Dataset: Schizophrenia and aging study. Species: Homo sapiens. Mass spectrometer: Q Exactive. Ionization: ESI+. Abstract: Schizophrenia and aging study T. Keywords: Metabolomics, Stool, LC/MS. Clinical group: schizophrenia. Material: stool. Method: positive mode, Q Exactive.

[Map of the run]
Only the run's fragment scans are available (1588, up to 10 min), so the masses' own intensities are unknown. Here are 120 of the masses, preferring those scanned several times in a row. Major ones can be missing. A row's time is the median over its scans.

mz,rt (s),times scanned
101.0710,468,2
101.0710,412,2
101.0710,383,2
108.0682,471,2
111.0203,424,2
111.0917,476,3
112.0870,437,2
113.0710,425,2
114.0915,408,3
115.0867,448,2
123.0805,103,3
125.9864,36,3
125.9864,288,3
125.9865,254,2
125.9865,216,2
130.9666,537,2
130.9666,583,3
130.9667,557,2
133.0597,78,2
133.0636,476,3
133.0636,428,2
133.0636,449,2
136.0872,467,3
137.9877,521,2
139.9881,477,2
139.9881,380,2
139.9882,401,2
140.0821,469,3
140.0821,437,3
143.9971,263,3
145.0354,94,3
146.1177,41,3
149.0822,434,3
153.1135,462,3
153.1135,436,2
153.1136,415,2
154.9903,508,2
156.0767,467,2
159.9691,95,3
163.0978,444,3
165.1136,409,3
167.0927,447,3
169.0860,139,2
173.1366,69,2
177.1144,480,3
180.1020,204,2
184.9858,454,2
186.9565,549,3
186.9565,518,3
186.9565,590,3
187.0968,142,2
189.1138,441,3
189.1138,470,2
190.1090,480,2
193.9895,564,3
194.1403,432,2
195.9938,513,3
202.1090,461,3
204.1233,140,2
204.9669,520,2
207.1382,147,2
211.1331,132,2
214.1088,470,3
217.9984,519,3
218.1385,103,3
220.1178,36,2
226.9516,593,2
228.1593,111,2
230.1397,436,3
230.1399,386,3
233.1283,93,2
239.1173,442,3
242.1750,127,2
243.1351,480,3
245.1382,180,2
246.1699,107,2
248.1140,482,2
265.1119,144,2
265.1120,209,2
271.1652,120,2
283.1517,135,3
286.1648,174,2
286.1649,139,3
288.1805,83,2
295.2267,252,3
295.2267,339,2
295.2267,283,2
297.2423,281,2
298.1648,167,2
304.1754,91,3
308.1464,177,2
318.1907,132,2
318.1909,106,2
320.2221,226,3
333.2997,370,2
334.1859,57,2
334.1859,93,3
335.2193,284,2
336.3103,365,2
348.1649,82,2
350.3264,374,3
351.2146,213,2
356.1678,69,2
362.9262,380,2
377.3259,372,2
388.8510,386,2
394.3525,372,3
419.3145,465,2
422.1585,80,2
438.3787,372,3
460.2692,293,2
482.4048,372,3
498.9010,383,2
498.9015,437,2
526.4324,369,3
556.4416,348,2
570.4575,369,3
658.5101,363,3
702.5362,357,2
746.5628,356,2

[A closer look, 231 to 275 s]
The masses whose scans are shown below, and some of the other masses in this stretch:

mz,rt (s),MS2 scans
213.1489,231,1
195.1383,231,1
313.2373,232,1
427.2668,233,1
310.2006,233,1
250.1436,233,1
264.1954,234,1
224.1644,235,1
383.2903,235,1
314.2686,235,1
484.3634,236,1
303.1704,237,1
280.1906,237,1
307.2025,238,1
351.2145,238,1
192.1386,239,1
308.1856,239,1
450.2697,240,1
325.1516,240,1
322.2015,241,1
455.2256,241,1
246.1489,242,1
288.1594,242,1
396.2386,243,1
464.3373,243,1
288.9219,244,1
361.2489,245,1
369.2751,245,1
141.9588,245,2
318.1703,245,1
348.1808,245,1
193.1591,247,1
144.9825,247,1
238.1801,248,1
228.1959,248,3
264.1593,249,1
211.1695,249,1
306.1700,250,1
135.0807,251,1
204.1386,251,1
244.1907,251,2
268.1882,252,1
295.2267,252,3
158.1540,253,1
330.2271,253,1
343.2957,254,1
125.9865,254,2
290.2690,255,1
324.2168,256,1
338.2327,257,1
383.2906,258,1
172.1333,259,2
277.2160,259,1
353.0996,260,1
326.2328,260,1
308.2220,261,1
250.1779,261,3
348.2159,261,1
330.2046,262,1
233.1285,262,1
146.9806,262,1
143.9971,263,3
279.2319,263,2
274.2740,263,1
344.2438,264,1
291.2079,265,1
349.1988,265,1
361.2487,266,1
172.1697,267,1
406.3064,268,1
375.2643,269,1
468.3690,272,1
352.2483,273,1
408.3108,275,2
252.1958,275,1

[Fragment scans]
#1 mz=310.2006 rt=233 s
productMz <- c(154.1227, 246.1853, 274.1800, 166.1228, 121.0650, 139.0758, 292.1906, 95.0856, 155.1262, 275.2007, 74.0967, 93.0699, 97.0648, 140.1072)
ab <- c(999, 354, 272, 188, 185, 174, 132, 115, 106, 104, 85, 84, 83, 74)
Ion formula probably C17H28NO4+.
Peaks: 292.1906 C17H26NO3+ (loss of H2O); 274.1800 C17H24NO2+ (loss of 2 H2O); 246.1853 C16H24NO+ (loss of CH2O2 + H2O); 166.1228 C10H16NO+; 154.1227 C9H16NO+; 140.1072 C8H14NO+; 139.0758 C8H11O2+; 121.0650 C8H9O+; 97.0648 C6H9O+; 95.0856 C7H11+; 93.0699 C7H9+; 74.0967 C4H12N+

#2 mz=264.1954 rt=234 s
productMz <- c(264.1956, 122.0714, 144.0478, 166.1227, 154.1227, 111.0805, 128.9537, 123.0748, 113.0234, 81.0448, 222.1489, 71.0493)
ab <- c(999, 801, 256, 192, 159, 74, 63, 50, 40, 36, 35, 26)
Composition C16H26NO2+; not identified further. A better scan would help confirm this.

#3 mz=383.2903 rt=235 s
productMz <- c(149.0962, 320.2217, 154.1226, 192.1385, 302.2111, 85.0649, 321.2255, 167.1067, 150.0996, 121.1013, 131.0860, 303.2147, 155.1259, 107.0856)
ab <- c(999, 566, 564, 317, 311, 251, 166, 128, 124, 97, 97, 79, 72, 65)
Ion formula probably C21H39N2O4+.
Peaks: 320.2217 C19H30NO3+; 302.2111 C19H28NO2+; 192.1385 C12H18NO+; 167.1067 C10H15O2+; 154.1226 C9H16NO+; 149.0962 C10H13O+; 131.0860 C10H11+; 121.1013 C9H13+; 107.0856 C8H11+; 85.0649 C5H9O+

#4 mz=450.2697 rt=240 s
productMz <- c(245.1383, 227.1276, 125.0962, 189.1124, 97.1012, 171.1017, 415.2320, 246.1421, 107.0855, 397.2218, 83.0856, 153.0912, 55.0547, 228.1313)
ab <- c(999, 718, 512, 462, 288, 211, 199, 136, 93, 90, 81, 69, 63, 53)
Ion formula probably C21H40NO9+.
Peaks: 415.2320 C21H35O8+ (loss of H2O + NH3); 397.2218 C21H33O7+ (loss of 2 H2O + NH3); 245.1383 C12H21O5+; 227.1276 C12H19O4+; 189.1124 C9H17O4+; 171.1017 C9H15O3+; 153.0912 C9H13O2+; 125.0962 C8H13O+; 107.0855 C8H11+; 97.1012 C7H13+; 83.0856 C6H11+; 55.0547 C4H7+

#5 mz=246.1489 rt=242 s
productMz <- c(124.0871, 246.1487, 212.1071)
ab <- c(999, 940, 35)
Ion formula probably C15H20NO2+. This ion alone may not settle the call.

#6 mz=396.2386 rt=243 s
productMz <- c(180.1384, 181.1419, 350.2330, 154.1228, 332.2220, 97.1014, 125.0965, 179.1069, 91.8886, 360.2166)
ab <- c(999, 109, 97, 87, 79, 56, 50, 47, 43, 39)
Ion formula probably C21H34NO6+.
Peaks: 350.2330 C20H32NO4+ (loss of CH2O2); 332.2220 C20H30NO3+ (loss of CH2O2 + H2O); 180.1384 C11H18NO+; 179.1069 C11H15O2+; 154.1228 C9H16NO+; 125.0965 C8H13O+; 97.1014 C7H13+

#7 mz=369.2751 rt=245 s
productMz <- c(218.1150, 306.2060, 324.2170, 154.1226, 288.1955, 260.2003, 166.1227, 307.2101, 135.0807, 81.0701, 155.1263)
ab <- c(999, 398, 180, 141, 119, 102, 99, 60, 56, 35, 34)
Neutral losses: C2H7N to 324.2170. Small ions: 166.1227 C10H16NO+, 154.1226 C9H16NO+, 135.0807 C9H11O+.

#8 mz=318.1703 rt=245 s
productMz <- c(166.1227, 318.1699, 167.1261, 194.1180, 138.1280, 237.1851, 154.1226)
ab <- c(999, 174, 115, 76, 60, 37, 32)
Ion formula probably C18H24NO4+.
Peaks: 318.1699 precursor; 194.1180 C11H16NO2+; 166.1227 C10H16NO+; 138.1280 C9H16N+

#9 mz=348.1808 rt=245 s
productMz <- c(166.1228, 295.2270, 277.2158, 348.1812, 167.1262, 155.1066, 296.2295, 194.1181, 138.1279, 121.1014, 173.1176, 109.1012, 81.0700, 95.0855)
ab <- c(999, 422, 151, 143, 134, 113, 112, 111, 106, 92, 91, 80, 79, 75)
Small ions: 173.1176 C9H17O3+, 166.1228 C10H16NO+, 155.1066 C9H15O2+, 138.1279 C9H16N+, 121.1014 C9H13+, 109.1012 C8H13+, 95.0855 C7H11+, 81.0700 C6H9+.

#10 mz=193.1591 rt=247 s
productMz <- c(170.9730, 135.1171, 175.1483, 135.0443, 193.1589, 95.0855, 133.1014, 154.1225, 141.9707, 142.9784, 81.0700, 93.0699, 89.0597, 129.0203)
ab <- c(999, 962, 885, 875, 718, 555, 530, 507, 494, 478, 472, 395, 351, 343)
Ion formula probably C13H21O+. May be an in-source fragment.
Peaks: 193.1589 precursor; 175.1483 C13H19+ (loss of H2O); 135.1171 C10H15+ (loss of C3H6O); 133.1014 C10H13+ (loss of C3H8O); 95.0855 C7H11+ (loss of C6H10O); 93.0699 C7H9+; 81.0700 C6H9+

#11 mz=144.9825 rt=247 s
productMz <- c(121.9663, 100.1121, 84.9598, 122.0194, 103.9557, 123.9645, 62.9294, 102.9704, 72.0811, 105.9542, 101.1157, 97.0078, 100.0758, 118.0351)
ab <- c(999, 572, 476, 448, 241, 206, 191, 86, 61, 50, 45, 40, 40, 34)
Reads as inorganic or metal-containing ion.

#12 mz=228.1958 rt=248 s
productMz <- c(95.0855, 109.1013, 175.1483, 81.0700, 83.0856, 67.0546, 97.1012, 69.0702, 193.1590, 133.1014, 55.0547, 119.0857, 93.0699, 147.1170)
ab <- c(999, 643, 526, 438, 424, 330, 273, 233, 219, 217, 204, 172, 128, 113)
Composition C13H26NO2+; not identified further. Likely class: Fatty Acyls.
Peaks: 193.1590 C13H21O+ (loss of H2O + NH3); 175.1483 C13H19+ (loss of 2 H2O + NH3); 147.1170 C11H15+; 133.1014 C10H13+; 119.0857 C9H11+; 109.1013 C8H13+; 97.1012 C7H13+; 95.0855 C7H11+; 93.0699 C7H9+; 83.0856 C6H11+; 81.0700 C6H9+; 69.0702 C5H9+; 67.0546 C5H7+; 55.0547 C4H7+

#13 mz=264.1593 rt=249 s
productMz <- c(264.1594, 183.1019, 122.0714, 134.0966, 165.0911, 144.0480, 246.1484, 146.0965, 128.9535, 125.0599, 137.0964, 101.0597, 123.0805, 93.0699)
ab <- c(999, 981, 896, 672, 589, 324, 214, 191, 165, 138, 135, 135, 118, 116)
Likely formula C15H21NO3 ([M+H]+, ion C15H22NO3+).
Peaks: 264.1594 precursor; 246.1484 C15H20NO2+ (loss of H2O); 183.1019 C10H15O3+ (loss of C5H7N); 165.0911 C10H13O2+ (loss of C5H9NO); 146.0965 C10H12N+; 137.0964 C9H13O+; 134.0966 C9H12N+; 125.0599 C7H9O2+; 123.0805 C8H11O+; 101.0597 C5H9O2+; 93.0699 C7H9+

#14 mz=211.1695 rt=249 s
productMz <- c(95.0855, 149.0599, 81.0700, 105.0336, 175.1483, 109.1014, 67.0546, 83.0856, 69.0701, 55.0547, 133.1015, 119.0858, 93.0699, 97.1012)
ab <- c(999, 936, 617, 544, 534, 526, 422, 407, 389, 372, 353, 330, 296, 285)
Likely formula C13H22O2 ([M+H]+, ion C13H23O2+).
Peaks: 175.1483 C13H19+ (loss of 2 H2O); 133.1015 C10H13+; 109.1014 C8H13+; 97.1012 C7H13+; 95.0855 C7H11+; 93.0699 C7H9+; 83.0856 C6H11+; 81.0700 C6H9+; 69.0701 C5H9+; 67.0546 C5H7+; 55.0547 C4H7+

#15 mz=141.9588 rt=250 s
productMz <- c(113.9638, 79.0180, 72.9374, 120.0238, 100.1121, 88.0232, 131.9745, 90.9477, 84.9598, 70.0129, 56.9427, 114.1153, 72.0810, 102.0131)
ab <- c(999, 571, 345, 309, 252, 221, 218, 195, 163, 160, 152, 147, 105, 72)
Reads as iron adduct ion (FeC3H4NO2+).

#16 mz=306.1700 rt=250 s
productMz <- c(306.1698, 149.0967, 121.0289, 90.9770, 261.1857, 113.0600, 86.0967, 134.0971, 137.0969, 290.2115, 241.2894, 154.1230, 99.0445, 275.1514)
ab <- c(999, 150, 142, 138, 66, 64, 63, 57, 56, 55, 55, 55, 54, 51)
Ion formula probably C17H24NO4+.
Peaks: 306.1698 precursor; 275.1514 C16H21NO3+•; 154.1230 C9H16NO+; 149.0967 C10H13O+; 137.0969 C9H13O+; 134.0971 C9H12N+; 121.0289 C7H5O2+; 113.0600 C6H9O2+; 99.0445 C5H7O2+; 86.0967 C5H12N+

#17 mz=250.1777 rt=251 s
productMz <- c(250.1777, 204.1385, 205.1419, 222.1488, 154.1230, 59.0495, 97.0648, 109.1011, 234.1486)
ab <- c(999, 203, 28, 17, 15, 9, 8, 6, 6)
Composition C13H25NNaO2+; not identified further. This ion alone may not settle the call.

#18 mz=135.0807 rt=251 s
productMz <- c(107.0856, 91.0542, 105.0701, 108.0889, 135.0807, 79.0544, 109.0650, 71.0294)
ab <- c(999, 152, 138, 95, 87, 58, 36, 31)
Likely formula C9H10O ([M+H]+, ion C9H11O+). Likely class: Benzene and substituted derivatives.
Candidates for C9H10O [M+H]+, with the chance of each: 3,4-Dimethylbenzaldehyde, Cc1ccc(C=O)cc1C (0.15); 2,4-Dimethylbenzaldehyde, Cc1ccc(C=O)c(C)c1 (0.07); 3,5-Dimethylbenzaldehyde, Cc1cc(C)cc(C=O)c1 (0.04); other (0.74)
Peaks: 135.0807 precursor; 107.0856 C8H11+ (loss of CO); 105.0701 C8H9+ (loss of CH2O); 91.0542 C7H7+ (loss of C2H4O); 79.0544 C6H7+ (loss of C3H4O)

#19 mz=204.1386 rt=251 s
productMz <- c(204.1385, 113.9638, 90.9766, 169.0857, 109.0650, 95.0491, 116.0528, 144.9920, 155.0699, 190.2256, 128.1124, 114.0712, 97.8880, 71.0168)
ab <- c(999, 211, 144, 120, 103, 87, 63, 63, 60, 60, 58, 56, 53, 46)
Small ions: 109.0650 C7H9O+, 95.0491 C6H7O+.

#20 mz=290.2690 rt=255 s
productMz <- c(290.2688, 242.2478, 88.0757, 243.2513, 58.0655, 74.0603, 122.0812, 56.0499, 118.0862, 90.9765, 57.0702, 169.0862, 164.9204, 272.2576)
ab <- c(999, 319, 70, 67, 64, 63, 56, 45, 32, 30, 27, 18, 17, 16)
Likely formula C16H35NO3 ([M+H]+, ion C16H36NO3+). Likely class: Organonitrogen compounds.
Candidates for C16H35NO3 [M+H]+, with the chance of each: N,N-bis(2-hydroxyethyl)dodecan-1-amine oxide, CCCCCCCCCCCC[N+]([O-])(CCO)CCO (0.46); other (0.54)
Peaks: 290.2688 precursor; 242.2478 C15H32NO+ (loss of CH4O2); 122.0812 C4H12NO3+; 118.0862 C5H12NO2+; 88.0757 C4H10NO+; 74.0603 C3H8NO+; 58.0655 C3H8N+; 57.0702 C4H9+; 56.0499 C3H6N+

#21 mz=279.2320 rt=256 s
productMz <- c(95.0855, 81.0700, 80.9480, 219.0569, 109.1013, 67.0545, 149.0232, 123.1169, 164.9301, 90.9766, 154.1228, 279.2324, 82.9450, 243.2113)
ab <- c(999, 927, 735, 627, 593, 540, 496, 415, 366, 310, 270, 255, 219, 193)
Composition C18H31O2+; not identified further.
Peaks: 279.2324 precursor; 243.2113 C18H27+ (loss of 2 H2O); 123.1169 C9H15+; 109.1013 C8H13+; 95.0855 C7H11+; 81.0700 C6H9+; 67.0545 C5H7+

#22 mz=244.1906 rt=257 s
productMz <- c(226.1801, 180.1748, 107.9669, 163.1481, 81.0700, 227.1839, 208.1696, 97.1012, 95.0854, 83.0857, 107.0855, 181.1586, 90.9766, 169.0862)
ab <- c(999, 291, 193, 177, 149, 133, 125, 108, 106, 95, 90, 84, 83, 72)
Likely formula C13H25NO3 ([M+H]+, ion C13H26NO3+). Likely class: Fatty Acyls.
Candidates for C13H25NO3 [M+H]+, with the chance of each: 13-amino-13-oxotridecanoic acid, NC(=O)CCCCCCCCCCCC(=O)O (in silico) (0.21); other (0.79)
Peaks: 226.1801 C13H24NO2+ (loss of H2O); 208.1696 C13H22NO+ (loss of 2 H2O); 181.1586 C12H21O+ (loss of CH5NO2); 180.1748 C12H22N+ (loss of CH2O2 + H2O); 163.1481 C12H19+; 107.0855 C8H11+; 97.1012 C7H13+; 95.0854 C7H11+; 83.0857 C6H11+; 81.0700 C6H9+

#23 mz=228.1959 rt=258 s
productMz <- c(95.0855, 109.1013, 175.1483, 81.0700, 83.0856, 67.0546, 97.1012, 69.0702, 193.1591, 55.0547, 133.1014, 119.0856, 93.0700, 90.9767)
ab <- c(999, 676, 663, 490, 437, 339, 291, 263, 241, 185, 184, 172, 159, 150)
Composition C13H26NO2+; not identified further. Likely class: Fatty Acyls.
Peaks: 193.1591 C13H21O+ (loss of H2O + NH3); 175.1483 C13H19+ (loss of 2 H2O + NH3); 133.1014 C10H13+; 119.0856 C9H11+; 109.1013 C8H13+; 97.1012 C7H13+; 95.0855 C7H11+; 93.0700 C7H9+; 83.0856 C6H11+; 81.0700 C6H9+; 69.0702 C5H9+; 67.0546 C5H7+; 55.0547 C4H7+

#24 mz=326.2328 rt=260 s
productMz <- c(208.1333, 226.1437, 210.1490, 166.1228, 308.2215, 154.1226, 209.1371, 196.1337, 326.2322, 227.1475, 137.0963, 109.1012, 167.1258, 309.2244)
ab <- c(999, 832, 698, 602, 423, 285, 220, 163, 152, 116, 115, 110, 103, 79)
Likely formula C18H31NO4 ([M+H]+, ion C18H32NO4+).
Peaks: 326.2322 precursor; 308.2215 C18H30NO3+ (loss of H2O); 226.1437 C12H20NO3+; 210.1490 C12H20NO2+; 208.1333 C12H18NO2+; 196.1337 C11H18NO2+; 166.1228 C10H16NO+; 154.1226 C9H16NO+; 137.0963 C9H13O+; 109.1012 C8H13+

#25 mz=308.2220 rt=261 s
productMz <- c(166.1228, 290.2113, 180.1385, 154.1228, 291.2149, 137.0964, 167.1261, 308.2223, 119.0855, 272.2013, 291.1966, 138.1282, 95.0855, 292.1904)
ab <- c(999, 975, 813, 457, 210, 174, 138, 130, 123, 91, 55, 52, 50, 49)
Elutes with scan 24, and together they fit one molecule, C18H31NO4, as [M+H]+ there and [M+H-H2O]+ here. The ion is then C18H30NO3+.
Peaks: 308.2223 precursor; 292.1904 C17H26NO3+ (loss of CH4); 291.1966 C18H27O3+ (loss of NH3); 290.2113 C18H28NO2+ (loss of H2O); 272.2013 C18H26NO+ (loss of 2 H2O); 180.1385 C11H18NO+; 166.1228 C10H16NO+; 154.1228 C9H16NO+; 138.1282 C9H16N+; 137.0964 C9H13O+; 119.0855 C9H11+; 95.0855 C7H11+

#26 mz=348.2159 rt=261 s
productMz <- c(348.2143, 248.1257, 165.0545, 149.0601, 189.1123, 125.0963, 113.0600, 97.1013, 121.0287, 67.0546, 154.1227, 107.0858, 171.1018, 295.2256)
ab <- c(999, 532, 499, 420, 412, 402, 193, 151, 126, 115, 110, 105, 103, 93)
Appears at about the same time as scan 24, and together they fit one molecule, C18H31NO4, as [M+H]+ there and [M+Na]+ here. Going by this scan only: Small ions: 171.1018 C9H15O3+, 154.1227 C9H16NO+, 125.0963 C8H13O+, 113.0600 C6H9O2+, 107.0858 C8H11+, 97.1013 C7H13+, 67.0546 C5H7+.

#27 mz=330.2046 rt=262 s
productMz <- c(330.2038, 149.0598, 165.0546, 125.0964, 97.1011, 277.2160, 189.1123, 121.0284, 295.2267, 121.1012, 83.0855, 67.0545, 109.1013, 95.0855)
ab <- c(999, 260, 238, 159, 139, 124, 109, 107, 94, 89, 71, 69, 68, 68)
Ion formula probably C18H29NNaO3+. This ion alone may not settle the call.
Peaks: 330.2038 precursor; 277.2160 C18H29O2+ (loss of NNaO); 165.0546 C9H9O3+; 149.0598 C9H9O2+; 125.0964 C8H13O+; 121.1012 C9H13+; 121.0284 C7H5O2+; 109.1013 C8H13+; 97.1011 C7H13+; 95.0855 C7H11+; 83.0855 C6H11+; 67.0545 C5H7+

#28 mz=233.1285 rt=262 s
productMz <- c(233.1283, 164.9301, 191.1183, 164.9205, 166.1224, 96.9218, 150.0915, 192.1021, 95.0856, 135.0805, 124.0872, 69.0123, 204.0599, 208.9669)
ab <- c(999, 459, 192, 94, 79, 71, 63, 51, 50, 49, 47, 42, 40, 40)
Ion formula probably C13H17N2O2+. A better scan would help confirm this.

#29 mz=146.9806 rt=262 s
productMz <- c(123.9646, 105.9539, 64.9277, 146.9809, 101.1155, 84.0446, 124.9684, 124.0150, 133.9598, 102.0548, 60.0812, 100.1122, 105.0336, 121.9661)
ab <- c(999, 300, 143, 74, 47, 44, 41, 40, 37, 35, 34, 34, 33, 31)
Reads as inorganic or metal-containing ion.

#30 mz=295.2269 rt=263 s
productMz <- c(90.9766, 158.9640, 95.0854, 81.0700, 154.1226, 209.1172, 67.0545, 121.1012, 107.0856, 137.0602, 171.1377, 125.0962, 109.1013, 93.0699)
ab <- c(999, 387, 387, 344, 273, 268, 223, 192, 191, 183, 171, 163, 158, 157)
Likely formula C18H30O3 ([M+H]+, ion C18H31O3+).
Peaks: 209.1172 C12H17O3+ (loss of C6H14); 171.1377 C10H19O2+; 137.0602 C8H9O2+; 125.0962 C8H13O+; 121.1012 C9H13+; 109.1013 C8H13+; 107.0856 C8H11+; 95.0854 C7H11+; 93.0699 C7H9+; 81.0700 C6H9+; 67.0545 C5H7+

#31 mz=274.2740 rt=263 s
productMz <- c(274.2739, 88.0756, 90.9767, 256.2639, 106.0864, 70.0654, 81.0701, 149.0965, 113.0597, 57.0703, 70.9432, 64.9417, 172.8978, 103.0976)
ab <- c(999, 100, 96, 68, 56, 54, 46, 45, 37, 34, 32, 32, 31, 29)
Tentatively Lauryldiethanolamine, CCCCCCCCCCCCN(CCO)CCO or a related isomer (C16H35NO2, [M+H]+).
Candidates, with the chance of each: Lauryldiethanolamine, CCCCCCCCCCCCN(CCO)CCO as [M+H]+ (0.39); Palmitic acid, CCCCCCCCCCCCCCCC(=O)O as [M+NH4]+ (0.06); Methyl pentadecanoate, CCCCCCCCCCCCCCC(=O)OC as [M+NH4]+ (0.03); other (0.52)
Peaks: 274.2739 precursor; 256.2639 C16H34NO+ (loss of H2O); 106.0864 C4H12NO2+; 88.0756 C4H10NO+; 81.0701 C6H9+; 70.0654 C4H8N+; 57.0703 C4H9+

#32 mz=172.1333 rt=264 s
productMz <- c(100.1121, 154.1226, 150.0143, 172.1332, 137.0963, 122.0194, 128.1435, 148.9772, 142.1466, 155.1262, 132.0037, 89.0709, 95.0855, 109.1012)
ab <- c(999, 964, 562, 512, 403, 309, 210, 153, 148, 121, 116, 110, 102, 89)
Likely gabapentin, NCC1(CC(=O)O)CCCCC1 (C9H17NO2, [M+H]+).
Candidates for C9H17NO2 [M+H]+, with the chance of each: gabapentin, NCC1(CC(=O)O)CCCCC1 (0.89); other (0.11)
Peaks: 172.1332 precursor; 154.1226 C9H16NO+ (loss of H2O); 137.0963 C9H13O+ (loss of H2O + NH3); 128.1435 C8H18N+ (loss of CO2); 109.1012 C8H13+ (loss of CH5NO2); 100.1121 C6H14N+ (loss of C3H4O2); 95.0855 C7H11+ (loss of C2H7NO2)

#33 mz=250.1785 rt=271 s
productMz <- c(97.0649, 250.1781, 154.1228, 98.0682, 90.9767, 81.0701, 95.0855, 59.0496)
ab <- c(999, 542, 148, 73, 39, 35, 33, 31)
Small ions: 154.1228 C9H16NO+, 97.0649 C6H9O+.

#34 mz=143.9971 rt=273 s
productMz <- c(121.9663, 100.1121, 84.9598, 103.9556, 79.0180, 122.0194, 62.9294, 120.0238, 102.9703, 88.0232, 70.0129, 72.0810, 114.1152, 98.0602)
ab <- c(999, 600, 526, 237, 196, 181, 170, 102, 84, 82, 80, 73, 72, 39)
Small ions: 79.0180 C5H3O+.

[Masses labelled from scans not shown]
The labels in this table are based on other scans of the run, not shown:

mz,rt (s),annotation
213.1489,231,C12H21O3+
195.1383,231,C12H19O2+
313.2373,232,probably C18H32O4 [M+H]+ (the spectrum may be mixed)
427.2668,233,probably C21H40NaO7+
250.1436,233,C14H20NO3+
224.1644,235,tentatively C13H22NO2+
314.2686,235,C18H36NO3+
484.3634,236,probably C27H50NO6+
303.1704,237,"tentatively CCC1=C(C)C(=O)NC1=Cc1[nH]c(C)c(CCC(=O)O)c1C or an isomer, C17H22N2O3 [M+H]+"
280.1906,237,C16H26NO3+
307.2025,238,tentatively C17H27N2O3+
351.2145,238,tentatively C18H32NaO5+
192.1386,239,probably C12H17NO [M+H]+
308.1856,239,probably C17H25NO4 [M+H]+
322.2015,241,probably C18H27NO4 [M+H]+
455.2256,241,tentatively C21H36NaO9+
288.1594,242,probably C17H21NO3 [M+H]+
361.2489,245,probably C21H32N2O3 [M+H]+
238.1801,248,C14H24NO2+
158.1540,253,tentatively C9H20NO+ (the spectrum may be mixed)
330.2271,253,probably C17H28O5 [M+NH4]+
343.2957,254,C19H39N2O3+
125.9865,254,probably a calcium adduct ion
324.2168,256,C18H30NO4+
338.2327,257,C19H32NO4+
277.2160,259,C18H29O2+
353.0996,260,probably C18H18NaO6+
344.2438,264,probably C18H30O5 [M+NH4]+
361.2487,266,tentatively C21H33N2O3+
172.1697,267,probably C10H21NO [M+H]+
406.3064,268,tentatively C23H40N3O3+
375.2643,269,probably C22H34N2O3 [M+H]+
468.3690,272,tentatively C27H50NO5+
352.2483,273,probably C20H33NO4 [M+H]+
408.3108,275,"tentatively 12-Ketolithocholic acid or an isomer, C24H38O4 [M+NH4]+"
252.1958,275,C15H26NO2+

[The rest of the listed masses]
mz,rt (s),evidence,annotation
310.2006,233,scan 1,tentatively C17H28NO4+
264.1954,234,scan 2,probably C16H26NO2+
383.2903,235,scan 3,tentatively C21H39N2O4+
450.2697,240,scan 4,tentatively C21H40NO9+
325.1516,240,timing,probably [M+Na]+ of the molecule that gives 303.1704 (tentatively CCC1=C(C)C(=O)NC1=Cc1[nH]c(C)c(CCC(=O)O)c1C or an isomer)
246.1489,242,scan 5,tentatively C15H20NO2+
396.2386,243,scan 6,tentatively C21H34NO6+
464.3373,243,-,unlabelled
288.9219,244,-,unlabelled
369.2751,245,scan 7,unlabelled
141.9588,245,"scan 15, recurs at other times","probably an iron adduct ion (perhaps background, or a peak's tail)"
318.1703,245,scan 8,tentatively C18H24NO4+
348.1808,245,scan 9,unlabelled
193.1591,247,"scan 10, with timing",probably [M+H-H2O]+ of the molecule that gives 211.1695 (C13H22O2)
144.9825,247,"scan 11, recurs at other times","probably an inorganic or metal-containing ion (perhaps background, or a peak's tail)"
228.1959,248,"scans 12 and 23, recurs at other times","C13H26NO2+ (perhaps background, or a peak's tail)"
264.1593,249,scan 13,probably C15H21NO3 [M+H]+
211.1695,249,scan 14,probably C13H22O2 [M+H]+
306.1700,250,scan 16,tentatively C17H24NO4+
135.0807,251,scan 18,probably C9H10O [M+H]+
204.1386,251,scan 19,unlabelled
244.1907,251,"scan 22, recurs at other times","probably C13H25NO3 [M+H]+ (perhaps background, or a peak's tail)"
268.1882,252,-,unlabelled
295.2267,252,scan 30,probably C18H30O3 [M+H]+
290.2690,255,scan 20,probably C16H35NO3 [M+H]+
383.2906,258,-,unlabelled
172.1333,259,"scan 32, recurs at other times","likely gabapentin, C9H17NO2 [M+H]+ (perhaps background, or a peak's tail)"
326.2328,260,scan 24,probably C18H31NO4 [M+H]+
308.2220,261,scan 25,C18H30NO3+
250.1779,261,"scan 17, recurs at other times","probably C13H25NNaO2+ (perhaps background, or a peak's tail)"
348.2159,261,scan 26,unlabelled
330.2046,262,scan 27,tentatively C18H29NNaO3+
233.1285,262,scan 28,tentatively C13H17N2O2+
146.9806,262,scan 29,probably an inorganic or metal-containing ion
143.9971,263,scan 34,unlabelled
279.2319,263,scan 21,C18H31O2+
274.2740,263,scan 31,"tentatively Lauryldiethanolamine or an isomer, C16H35NO2 [M+H]+, usually a lab contaminant"
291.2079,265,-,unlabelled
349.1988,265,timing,probably [M+Na]+ of the molecule that gives 344.2438 (C18H30O5)

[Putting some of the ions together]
- At 237 s, 2 masses probably come from one molecule, tentatively CCC1=C(C)C(=O)NC1=Cc1[nH]c(C)c(CCC(=O)O)c1C or an isomer (C17H22N2O3): 303.1704 [M+H]+ and 325.1516 [M+Na]+.
- At 249 s, 2 masses probably come from one molecule, C13H22O2: 211.1695 [M+H]+ and 193.1591 [M+H-H2O]+.
- At 264 s, 2 masses probably come from one molecule, C18H30O5: 344.2438 [M+NH4]+ and 349.1988 [M+Na]+.